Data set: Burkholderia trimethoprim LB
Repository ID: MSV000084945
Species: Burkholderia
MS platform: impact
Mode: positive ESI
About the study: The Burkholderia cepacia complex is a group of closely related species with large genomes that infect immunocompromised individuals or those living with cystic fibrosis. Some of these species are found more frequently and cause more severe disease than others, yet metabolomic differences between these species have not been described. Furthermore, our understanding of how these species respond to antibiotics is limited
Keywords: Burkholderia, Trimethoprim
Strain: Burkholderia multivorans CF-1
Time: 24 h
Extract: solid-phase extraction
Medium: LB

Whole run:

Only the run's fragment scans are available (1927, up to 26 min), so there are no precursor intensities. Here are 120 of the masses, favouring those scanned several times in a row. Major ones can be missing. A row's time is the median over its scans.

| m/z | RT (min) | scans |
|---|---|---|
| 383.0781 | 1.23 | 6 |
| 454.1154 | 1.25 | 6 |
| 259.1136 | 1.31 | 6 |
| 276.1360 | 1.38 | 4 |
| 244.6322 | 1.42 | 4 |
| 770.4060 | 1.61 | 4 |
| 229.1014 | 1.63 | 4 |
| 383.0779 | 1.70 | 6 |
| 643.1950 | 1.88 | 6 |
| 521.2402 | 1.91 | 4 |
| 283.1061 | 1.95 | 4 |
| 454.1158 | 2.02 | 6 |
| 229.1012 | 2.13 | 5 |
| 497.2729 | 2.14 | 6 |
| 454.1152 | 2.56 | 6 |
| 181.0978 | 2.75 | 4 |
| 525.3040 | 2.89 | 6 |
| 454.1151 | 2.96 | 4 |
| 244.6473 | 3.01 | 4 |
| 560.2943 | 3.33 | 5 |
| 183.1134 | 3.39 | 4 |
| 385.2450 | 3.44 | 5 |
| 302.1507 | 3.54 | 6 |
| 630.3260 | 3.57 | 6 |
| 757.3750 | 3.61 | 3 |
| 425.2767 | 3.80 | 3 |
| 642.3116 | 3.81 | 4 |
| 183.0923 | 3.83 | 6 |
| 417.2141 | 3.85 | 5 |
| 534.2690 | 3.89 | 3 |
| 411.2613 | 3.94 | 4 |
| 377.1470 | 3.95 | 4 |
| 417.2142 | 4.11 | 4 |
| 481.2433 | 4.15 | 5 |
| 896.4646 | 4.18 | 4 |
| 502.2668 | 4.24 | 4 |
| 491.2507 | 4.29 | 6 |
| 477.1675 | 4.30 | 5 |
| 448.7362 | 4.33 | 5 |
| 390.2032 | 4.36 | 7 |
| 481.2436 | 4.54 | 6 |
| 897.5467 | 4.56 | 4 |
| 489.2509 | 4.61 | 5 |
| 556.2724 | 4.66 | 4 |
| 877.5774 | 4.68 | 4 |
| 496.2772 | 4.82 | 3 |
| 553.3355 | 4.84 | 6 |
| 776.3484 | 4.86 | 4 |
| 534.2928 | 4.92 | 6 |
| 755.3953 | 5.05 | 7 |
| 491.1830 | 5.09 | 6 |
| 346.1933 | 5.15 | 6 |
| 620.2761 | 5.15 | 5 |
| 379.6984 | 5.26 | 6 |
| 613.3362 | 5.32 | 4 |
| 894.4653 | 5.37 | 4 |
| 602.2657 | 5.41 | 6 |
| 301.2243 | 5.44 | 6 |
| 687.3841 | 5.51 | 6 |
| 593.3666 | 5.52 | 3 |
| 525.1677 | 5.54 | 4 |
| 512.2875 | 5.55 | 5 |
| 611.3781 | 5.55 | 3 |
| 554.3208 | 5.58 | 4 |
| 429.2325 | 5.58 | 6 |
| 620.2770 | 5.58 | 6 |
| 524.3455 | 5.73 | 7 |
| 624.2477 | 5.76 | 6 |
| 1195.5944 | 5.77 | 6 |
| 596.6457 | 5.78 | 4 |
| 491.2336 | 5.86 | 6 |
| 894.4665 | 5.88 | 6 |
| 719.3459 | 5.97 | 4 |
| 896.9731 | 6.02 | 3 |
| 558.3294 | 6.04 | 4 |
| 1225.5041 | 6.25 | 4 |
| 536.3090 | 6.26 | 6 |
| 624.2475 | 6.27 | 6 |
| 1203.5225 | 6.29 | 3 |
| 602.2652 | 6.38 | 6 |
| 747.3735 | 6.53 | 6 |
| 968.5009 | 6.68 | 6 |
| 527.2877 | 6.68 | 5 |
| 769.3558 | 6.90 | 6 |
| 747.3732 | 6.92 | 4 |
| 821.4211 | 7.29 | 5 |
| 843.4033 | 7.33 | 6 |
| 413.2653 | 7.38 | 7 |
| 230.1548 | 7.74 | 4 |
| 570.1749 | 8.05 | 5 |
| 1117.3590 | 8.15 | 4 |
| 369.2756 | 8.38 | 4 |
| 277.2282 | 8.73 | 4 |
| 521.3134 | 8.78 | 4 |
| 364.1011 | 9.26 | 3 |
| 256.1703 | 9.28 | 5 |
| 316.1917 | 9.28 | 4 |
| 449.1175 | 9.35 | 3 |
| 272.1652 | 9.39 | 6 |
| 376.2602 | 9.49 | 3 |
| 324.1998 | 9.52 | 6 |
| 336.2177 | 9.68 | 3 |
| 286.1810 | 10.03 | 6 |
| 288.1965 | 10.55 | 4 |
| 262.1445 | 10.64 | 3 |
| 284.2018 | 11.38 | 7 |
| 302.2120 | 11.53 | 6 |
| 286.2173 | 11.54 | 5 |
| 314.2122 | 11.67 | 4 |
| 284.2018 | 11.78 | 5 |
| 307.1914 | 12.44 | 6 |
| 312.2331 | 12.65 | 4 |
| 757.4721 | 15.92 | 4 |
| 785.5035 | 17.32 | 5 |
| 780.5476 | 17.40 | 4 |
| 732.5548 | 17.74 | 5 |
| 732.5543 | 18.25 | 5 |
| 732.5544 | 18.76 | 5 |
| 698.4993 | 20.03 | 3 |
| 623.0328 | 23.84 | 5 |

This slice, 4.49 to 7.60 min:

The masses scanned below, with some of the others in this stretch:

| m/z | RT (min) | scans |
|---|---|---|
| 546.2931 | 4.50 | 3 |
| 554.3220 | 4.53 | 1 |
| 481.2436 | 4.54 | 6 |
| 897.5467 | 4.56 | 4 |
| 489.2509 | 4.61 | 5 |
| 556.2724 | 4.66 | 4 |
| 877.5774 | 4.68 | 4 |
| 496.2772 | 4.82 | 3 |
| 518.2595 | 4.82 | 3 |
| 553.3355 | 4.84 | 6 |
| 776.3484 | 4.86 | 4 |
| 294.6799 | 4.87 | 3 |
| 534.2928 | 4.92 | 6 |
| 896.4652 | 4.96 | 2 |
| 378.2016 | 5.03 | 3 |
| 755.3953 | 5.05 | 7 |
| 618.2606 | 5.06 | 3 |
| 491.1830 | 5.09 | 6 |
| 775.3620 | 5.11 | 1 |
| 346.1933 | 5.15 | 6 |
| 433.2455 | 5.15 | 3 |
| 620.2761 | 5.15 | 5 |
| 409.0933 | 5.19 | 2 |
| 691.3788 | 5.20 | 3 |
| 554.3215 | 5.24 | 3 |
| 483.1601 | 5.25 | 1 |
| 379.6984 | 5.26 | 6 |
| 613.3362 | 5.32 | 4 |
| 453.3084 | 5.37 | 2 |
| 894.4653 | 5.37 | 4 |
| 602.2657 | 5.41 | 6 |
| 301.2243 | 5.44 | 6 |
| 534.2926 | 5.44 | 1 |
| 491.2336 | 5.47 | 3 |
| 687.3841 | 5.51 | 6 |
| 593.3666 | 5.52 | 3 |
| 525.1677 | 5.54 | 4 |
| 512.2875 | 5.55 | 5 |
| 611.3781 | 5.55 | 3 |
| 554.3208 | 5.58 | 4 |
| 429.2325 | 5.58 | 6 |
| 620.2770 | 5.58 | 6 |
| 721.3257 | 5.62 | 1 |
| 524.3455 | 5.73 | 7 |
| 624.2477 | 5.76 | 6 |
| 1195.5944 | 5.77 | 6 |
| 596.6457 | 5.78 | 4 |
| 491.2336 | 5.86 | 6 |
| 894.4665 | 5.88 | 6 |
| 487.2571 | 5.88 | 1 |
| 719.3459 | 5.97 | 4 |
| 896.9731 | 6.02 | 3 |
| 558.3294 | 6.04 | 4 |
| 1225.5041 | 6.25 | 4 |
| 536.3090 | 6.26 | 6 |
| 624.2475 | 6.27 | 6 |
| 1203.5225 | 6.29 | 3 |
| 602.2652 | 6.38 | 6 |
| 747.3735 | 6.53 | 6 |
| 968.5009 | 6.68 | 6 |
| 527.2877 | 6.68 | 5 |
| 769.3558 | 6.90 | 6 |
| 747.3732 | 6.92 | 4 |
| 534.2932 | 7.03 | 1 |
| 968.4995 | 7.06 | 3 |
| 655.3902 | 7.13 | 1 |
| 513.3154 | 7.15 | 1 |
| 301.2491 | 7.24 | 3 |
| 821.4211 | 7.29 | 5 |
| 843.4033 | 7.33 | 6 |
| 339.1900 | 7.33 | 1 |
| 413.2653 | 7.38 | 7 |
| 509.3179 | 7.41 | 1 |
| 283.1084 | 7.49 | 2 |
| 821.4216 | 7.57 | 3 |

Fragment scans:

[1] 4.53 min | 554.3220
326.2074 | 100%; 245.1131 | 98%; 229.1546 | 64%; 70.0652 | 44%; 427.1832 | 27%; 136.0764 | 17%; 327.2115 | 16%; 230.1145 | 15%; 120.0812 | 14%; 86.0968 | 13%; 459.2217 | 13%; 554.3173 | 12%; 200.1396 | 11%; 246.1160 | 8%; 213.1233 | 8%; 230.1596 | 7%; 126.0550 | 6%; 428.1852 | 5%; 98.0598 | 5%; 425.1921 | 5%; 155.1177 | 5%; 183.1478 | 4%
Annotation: Fragments with one fitting formula: 136.0764 C8H10NO+, 126.0550 C6H8NO2+, 120.0812 C8H10N+, 86.0968 C5H12N+, 70.0652 C4H8N+. Often a marker: 136.0764 (tyrosine immonium), 70.0652 (proline immonium); isomers are possible.

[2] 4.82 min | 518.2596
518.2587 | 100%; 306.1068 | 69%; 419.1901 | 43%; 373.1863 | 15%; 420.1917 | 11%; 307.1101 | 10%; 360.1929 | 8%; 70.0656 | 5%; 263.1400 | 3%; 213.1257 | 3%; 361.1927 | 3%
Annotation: Assigned product ions: 419.1901 C18H28N4NaO6+, 373.1863 C17H26N4NaO4+, 306.1068 C12H17N3NaO5+. Likely formula C23H37N5O7 ([M+Na]+, ion C23H37N5NaO7+). (p = 0.94). Likely class: Polypeptides.
Possible structures for C23H37N5O7 [M+Na]+ (probability):
15% CCC(C)C(NC(=O)C1CCCN1C(=O)CNC(=O)C1CCC(=O)N1)C(=O)NC(C(=O)O)C(C)C (in silico)
7% CC(C)CC(NC(=O)C1CCCN1C(=O)CNC(=O)C1CCC(=O)N1)C(=O)NC(C(=O)O)C(C)C (in silico)
78% none of these

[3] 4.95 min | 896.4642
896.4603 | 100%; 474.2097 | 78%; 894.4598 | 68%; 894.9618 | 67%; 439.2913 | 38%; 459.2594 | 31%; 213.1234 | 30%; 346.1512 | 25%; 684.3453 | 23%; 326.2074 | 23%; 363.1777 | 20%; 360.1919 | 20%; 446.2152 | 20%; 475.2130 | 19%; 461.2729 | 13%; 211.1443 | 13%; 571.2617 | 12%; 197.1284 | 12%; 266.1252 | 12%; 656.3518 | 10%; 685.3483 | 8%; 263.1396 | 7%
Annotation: No annotation.

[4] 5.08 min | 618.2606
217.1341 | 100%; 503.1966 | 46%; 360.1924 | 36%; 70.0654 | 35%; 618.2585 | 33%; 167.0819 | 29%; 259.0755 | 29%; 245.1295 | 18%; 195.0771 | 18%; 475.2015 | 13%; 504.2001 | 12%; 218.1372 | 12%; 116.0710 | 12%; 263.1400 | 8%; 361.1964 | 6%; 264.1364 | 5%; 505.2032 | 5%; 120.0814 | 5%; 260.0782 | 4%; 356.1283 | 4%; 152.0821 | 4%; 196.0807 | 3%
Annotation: Likely formula C29H39N5O8S ([M+H]+, ion C29H40N5O8S+). (p = 0.98). Likely class: Polypeptides.
Possible structures for C29H39N5O8S [M+H]+ (probability):
12% CS(=O)CCC(NC(=O)C1CCC(=O)N1)C(=O)N1CCCC1C(=O)NC(Cc1ccccc1)C(=O)N1CCCC1C(=O)O (in silico)
88% none of these

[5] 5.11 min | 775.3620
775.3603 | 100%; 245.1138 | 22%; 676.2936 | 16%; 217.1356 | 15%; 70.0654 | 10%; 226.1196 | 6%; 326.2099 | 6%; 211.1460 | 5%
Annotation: Likely formula C33H52N8O12 ([M+Na]+, ion C33H52N8NaO12+). This ion alone may not settle the call. (p = 0.83)

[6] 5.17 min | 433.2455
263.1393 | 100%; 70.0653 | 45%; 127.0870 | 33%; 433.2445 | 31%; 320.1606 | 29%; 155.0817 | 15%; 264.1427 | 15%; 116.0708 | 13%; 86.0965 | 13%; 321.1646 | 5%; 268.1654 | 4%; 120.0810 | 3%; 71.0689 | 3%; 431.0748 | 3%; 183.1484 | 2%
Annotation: Assigned product ions: 263.1393 C14H19N2O3+, 127.0870 C6H11N2O+, 70.0653 C4H8N+. Likely formula C22H32N4O5 ([M+H]+, ion C22H33N4O5+). (p = 0.99). Likely class: Polypeptides.
Possible structures for C22H32N4O5 [M+H]+ (probability):
9% CC(C)CC(N)C(=O)NCC(=O)N1CCCC1C(=O)NC(Cc1ccccc1)C(=O)O (in silico)
5% CCC(C)C(N)C(=O)NCC(=O)N1CCCC1C(=O)NC(Cc1ccccc1)C(=O)O (in silico)
86% none of these

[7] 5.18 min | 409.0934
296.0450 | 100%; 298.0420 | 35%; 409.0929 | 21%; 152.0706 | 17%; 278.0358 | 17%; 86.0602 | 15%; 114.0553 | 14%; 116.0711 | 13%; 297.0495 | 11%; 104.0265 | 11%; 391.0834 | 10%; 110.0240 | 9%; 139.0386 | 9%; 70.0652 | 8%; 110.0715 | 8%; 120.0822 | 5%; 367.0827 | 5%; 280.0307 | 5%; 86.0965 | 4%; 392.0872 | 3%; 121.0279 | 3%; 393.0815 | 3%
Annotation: Likely formula C16H22Cl2N2O6 ([M+H]+, ion C16H23Cl2N2O6+). (p = 0.90).
Possible structures for C16H22Cl2N2O6 [M+H]+ (probability):
18% CC(=O)NC(C)C(=O)NC1C2CC(O)CC(O)=C2C(=O)OC1(C)C(Cl)Cl (in silico)
82% none of these

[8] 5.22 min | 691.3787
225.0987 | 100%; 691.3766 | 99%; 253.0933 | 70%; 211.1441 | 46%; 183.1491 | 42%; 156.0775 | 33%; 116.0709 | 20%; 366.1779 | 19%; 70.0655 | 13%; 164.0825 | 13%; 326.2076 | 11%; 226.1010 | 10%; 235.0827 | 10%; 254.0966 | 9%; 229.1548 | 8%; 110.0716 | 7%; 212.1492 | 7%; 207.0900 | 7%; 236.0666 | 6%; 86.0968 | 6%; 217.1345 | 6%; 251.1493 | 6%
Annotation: Assigned ions: 253.0933 C10H13N4O4+, 225.0987 C9H13N4O3+, 211.1441 C11H19N2O2+. Ion formula C32H51N8O9+; adduct and structure open. (p = 0.94) Likely class: Polypeptides.

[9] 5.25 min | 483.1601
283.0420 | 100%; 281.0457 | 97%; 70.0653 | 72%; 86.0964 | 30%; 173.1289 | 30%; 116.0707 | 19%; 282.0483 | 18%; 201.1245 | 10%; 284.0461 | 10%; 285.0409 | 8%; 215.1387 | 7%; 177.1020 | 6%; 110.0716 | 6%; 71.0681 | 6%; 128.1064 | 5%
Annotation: Fragments with one fitting formula: 173.1289 C8H17N2O2+, 116.0707 C5H10NO2+, 110.0716 C5H8N3+, 86.0964 C5H12N+, 70.0653 C4H8N+. Often a marker: 86.0964 (leucine or isoleucine immonium), 70.0653 (proline immonium); isomers are possible.

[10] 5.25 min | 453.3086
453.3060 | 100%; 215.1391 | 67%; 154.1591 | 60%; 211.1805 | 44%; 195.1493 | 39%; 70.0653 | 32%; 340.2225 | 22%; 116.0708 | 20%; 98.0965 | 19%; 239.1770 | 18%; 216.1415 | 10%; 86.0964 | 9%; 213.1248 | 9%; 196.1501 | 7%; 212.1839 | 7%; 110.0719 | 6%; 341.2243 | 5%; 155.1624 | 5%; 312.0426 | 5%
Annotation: Likely formula C23H40N4O5 ([M+H]+, ion C23H41N4O5+). (p = 0.93)

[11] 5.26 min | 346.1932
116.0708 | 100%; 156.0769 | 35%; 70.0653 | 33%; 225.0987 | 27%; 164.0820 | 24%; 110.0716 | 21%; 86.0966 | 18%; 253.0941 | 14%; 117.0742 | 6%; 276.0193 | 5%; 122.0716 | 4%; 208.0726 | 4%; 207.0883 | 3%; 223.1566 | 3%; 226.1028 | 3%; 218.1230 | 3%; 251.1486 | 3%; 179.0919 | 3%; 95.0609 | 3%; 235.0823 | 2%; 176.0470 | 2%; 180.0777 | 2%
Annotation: Fragments with one fitting formula: 116.0708 C5H10NO2+, 110.0716 C5H8N3+, 86.0966 C5H12N+, 70.0653 C4H8N+. Often a marker: 110.0716 (histidine immonium), 86.0966 (leucine or isoleucine immonium), 70.0653 (proline immonium); isomers are possible. Candidate ion formulas, none certain: C19H25FN3O2+ 0.36.

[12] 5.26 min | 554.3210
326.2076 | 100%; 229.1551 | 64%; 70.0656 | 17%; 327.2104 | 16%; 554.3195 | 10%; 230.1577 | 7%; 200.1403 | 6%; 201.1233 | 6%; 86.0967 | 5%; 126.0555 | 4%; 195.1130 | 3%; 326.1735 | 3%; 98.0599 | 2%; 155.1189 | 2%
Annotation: Likely formula C26H43N5O8 ([M+H]+, ion C26H44N5O8+). (p = 0.91). Likely class: Polypeptides.
Possible structures for C26H43N5O8 [M+H]+ (probability):
8% CCC(C)C(NC(=O)C1CCCN1C(=O)C1CCCN1C(=O)C(NC(=O)C(N)CC(=O)O)C(C)CC)C(=O)O (in silico)
3% CCC(C)C(NC(=O)C(N)CC(=O)O)C(=O)N1CCCC1C(=O)N1CCCC1C(=O)NC(CC(C)C)C(=O)O (in silico)
89% none of these

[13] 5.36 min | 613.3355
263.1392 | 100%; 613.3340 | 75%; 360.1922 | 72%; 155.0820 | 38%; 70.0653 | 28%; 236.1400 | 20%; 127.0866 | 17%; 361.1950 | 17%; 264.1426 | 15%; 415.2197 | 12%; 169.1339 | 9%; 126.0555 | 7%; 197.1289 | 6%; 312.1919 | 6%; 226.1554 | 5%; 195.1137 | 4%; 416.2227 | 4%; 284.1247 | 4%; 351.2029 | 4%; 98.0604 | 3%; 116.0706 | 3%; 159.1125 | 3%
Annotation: Likely formula C31H44N6O7 ([M+H]+, ion C31H45N6O7+). (p = 0.92). Likely class: Polypeptides.
Possible structures for C31H44N6O7 [M+H]+ (probability):
21% CC(C)C(NC(=O)C1CCCN1C(=O)CN)C(=O)N1CCCC1C(=O)N1CCCC1C(=O)NC(Cc1ccccc1)C(=O)O (in silico)
79% none of these

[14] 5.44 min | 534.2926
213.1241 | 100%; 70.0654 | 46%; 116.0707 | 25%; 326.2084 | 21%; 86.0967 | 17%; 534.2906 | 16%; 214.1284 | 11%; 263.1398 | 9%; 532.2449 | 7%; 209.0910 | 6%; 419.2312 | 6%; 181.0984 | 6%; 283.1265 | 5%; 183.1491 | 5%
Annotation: Fragments: 213.1241 C10H17N2O3+, 116.0707 C5H10NO2+, 70.0654 C4H8N+. Likely formula C26H39N5O7 ([M+H]+, ion C26H40N5O7+). (p = 0.96)

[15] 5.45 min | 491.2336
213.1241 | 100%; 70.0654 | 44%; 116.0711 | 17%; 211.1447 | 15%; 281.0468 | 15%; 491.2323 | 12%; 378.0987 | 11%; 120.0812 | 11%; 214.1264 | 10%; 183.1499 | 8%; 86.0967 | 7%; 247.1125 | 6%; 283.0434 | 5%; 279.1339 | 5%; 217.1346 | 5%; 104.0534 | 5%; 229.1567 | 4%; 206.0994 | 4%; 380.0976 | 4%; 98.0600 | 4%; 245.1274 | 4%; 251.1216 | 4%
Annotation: Fragment formulas: 213.1241 C10H17N2O3+, 70.0654 C4H8N+. Likely formula C24H34N4O5S ([M+H]+, ion C24H35N4O5S+). (p = 0.97). Likely class: Polypeptides.
Possible structures for C24H34N4O5S [M+H]+ (probability):
20% CSCCC(N)C(=O)NC(Cc1ccccc1)C(=O)N1CCCC1C(=O)N1CCCC1C(=O)O (in silico)
80% none of these

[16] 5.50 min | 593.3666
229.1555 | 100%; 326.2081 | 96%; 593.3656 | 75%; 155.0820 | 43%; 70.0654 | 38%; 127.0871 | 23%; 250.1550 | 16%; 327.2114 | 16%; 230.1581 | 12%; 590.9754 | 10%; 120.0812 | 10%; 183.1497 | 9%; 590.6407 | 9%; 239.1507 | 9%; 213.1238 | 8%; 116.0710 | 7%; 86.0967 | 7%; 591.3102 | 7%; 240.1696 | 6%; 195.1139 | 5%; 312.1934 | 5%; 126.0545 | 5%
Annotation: Fragments: 326.2081 C16H28N3O4+, 229.1555 C11H21N2O3+, 155.0820 C7H11N2O2+, 70.0654 C4H8N+. Likely formula C29H48N6O7 ([M+H]+, ion C29H49N6O7+). (p = 0.97) Likely class: Polypeptides.

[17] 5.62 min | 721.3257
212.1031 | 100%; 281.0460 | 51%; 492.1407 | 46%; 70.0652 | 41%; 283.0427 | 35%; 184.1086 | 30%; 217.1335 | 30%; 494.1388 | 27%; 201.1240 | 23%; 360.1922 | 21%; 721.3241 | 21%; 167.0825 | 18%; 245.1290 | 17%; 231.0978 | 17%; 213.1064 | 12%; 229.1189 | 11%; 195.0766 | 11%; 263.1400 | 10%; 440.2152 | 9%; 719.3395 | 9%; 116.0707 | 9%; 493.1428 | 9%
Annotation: Fragments with one fitting formula: 116.0707 C5H10NO2+, 70.0652 C4H8N+. Often a marker: 70.0652 (proline immonium); isomers are possible.

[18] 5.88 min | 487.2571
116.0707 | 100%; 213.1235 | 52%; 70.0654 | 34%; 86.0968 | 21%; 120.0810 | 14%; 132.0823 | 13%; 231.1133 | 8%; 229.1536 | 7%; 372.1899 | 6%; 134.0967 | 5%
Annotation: Fragment formulas: 231.1133 C13H15N2O2+, 213.1235 C10H17N2O3+, 120.0810 C8H10N+, 116.0707 C5H10NO2+, 86.0968 C5H12N+, 70.0654 C4H8N+. Best ion formula, uncertain: C25H35N4O6+. (p = 0.66).
Possible structures for C25H34N4O6 [M+H]+ (probability):
14% CC(C)CC(NC(=O)C(Cc1ccccc1)NC(=O)C1CCC(=O)N1)C(=O)N1CCCC1C(=O)O (in silico)
86% none of these

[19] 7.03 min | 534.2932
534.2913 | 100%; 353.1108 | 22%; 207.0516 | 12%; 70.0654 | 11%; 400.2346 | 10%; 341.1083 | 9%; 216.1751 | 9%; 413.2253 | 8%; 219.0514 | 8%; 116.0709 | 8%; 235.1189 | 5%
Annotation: Fragments with one fitting formula: 116.0709 C5H10NO2+, 70.0654 C4H8N+. Often a marker: 70.0654 (proline immonium); isomers are possible.

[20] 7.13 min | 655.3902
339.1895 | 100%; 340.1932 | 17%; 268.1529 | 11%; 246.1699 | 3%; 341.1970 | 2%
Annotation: Ion formula C30H56N4NaO10+; adduct and structure open. (p = 0.97) Likely class: Carboxylic acids and derivatives.

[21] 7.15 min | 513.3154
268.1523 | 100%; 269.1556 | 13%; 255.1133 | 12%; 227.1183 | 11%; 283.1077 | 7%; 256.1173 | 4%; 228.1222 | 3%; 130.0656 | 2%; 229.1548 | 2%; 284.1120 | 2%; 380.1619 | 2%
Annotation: Ion formula C24H46N2NaO8+; adduct and structure open. This ion alone may not settle the call. (p = 0.92)

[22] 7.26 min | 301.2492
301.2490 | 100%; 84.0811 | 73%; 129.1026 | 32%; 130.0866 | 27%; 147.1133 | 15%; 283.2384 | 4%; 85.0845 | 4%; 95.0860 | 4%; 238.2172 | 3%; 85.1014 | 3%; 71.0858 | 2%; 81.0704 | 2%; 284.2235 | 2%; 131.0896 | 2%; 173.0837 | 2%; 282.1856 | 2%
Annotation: Ion formula C16H33N2O3+; adduct and structure open. (p = 1.00) Likely class: Carboxylic acids and derivatives.

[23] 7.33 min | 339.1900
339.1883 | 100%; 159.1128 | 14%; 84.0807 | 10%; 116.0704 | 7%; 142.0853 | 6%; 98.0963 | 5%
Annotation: Likely formula C15H28N2O5 ([M+Na]+, ion C15H28N2NaO5+). (p = 0.91) Likely class: Carboxylic acids and derivatives. This ion alone may not settle the call.

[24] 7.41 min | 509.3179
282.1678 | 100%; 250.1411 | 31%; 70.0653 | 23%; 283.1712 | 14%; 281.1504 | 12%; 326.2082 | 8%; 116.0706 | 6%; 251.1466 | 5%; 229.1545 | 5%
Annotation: Fragments with one fitting formula: 116.0706 C5H10NO2+, 70.0653 C4H8N+. Often a marker: 70.0653 (proline immonium); isomers are possible.

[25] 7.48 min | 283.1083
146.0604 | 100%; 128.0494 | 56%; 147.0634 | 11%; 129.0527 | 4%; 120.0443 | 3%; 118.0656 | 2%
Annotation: Peaks explained: 146.0604 C9H8NO+, 128.0494 C9H6N+. Likely formula C16H14N2O3 ([M+H]+, ion C16H15N2O3+). (p = 0.87)

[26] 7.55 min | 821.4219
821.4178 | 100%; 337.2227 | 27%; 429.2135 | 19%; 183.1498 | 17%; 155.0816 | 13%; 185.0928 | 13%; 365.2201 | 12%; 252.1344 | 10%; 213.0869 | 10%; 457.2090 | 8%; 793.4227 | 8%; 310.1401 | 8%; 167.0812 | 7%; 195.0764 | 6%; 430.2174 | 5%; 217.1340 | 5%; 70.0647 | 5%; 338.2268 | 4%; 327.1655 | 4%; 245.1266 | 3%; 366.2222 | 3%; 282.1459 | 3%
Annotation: Likely formula C41H56N8O10 ([M+H]+, ion C41H57N8O10+). (p = 0.92) Likely class: Carboxylic acids and derivatives.

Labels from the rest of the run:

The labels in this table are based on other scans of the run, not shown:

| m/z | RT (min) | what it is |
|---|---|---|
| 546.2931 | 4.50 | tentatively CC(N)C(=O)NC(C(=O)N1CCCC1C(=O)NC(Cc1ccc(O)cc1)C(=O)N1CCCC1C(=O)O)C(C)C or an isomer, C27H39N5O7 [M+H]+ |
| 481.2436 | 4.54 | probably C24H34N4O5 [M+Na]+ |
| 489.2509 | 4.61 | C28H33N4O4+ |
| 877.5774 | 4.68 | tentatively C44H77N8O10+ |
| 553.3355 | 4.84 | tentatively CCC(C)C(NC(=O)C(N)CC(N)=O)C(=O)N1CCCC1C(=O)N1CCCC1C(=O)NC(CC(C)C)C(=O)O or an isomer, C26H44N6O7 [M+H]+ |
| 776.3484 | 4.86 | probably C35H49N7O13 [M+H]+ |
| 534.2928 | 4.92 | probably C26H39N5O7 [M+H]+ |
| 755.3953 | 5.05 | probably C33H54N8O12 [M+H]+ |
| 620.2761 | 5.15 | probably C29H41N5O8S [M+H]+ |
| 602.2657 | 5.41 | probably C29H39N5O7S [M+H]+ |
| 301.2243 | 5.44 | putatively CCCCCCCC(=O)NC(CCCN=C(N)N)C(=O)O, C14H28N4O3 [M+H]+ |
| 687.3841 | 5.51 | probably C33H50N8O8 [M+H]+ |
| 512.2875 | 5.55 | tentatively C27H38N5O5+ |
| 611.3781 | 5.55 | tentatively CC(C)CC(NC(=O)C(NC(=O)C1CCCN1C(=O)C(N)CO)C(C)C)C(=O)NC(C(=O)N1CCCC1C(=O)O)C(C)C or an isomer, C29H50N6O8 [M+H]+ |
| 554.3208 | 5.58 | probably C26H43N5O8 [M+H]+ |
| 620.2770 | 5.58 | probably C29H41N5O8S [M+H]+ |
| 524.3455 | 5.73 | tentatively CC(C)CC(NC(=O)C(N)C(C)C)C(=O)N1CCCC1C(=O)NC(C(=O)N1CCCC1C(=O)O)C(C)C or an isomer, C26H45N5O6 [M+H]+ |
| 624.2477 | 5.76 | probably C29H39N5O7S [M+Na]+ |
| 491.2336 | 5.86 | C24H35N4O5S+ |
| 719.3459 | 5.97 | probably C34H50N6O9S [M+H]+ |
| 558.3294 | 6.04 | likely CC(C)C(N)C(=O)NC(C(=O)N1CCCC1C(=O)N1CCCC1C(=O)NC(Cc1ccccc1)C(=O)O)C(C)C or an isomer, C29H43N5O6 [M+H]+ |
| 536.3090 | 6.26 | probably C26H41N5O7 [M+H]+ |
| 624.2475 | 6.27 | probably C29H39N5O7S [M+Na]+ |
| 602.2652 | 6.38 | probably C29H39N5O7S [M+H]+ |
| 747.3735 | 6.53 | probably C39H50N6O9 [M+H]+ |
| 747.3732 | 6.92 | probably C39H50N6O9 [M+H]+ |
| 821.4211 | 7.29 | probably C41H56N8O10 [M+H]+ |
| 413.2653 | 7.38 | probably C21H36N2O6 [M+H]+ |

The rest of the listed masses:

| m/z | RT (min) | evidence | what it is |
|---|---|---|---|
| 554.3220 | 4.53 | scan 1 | unassigned |
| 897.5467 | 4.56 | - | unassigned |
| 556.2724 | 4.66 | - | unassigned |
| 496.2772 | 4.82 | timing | probably [M+H]+ of the molecule that gives 518.2595 (C23H37N5O7) |
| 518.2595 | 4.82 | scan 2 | probably C23H37N5O7 [M+Na]+ |
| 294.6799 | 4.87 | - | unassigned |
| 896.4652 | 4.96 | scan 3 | unassigned |
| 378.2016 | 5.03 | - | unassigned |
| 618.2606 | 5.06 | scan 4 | probably C29H39N5O8S [M+H]+ |
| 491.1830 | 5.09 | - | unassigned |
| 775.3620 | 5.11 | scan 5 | probably C33H52N8O12 [M+Na]+ |
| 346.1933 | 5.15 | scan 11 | unassigned |
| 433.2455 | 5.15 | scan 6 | probably C22H32N4O5 [M+H]+ |
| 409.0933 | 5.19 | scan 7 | probably C16H22Cl2N2O6 [M+H]+ |
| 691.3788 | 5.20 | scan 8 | C32H51N8O9+ |
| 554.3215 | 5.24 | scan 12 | probably C26H43N5O8 [M+H]+ |
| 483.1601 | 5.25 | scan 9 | unassigned |
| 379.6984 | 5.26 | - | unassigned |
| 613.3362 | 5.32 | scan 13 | probably C31H44N6O7 [M+H]+ |
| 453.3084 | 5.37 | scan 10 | probably C23H40N4O5 [M+H]+ |
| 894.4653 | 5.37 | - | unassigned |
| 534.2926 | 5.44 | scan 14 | probably C26H39N5O7 [M+H]+ |
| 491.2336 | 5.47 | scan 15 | probably C24H34N4O5S [M+H]+ |
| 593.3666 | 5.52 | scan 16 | probably C29H48N6O7 [M+H]+ |
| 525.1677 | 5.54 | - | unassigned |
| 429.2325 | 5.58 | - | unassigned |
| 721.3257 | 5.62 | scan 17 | unassigned |
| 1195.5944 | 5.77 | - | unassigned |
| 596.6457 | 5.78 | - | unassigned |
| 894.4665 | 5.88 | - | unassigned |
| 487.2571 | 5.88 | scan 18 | tentatively C25H35N4O6+ |
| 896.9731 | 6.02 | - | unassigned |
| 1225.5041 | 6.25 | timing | probably [2M+Na]+ of the molecule that gives 624.2475 (C29H39N5O7S) |
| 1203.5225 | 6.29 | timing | probably [2M+H]+ of the molecule that gives 624.2475 (C29H39N5O7S) |
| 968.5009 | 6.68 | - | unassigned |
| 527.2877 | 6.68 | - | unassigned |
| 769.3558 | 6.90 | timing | probably [M+Na]+ of the molecule that gives 747.3732 (C39H50N6O9) |
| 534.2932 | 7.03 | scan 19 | unassigned |
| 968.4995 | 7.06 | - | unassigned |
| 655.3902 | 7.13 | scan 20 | C30H56N4NaO10+ |
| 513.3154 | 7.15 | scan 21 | probably C24H46N2NaO8+ |
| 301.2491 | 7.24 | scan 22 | C16H33N2O3+ |
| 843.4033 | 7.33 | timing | probably [M+Na]+ of the molecule that gives 821.4211 (C41H56N8O10) |
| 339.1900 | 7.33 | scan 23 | probably C15H28N2O5 [M+Na]+ |
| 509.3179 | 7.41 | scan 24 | unassigned |
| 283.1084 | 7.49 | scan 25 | probably C16H14N2O3 [M+H]+ |
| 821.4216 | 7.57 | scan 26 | probably C41H56N8O10 [M+H]+ |

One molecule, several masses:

- At 4.82 min, 2 masses probably come from one molecule, C23H37N5O7: 518.2595 [M+Na]+ and 496.2772 [M+H]+.
- At 6.27 min, 3 masses probably come from one molecule, C29H39N5O7S: 624.2475 [M+Na]+, 1203.5225 [2M+H]+ and 1225.5041 [2M+Na]+.
- At 6.92 min, 2 masses probably come from one molecule, C39H50N6O9: 747.3732 [M+H]+ and 769.3558 [M+Na]+.
- At 7.29 min, 2 masses probably come from one molecule, C41H56N8O10: 821.4211 [M+H]+ and 843.4033 [M+Na]+.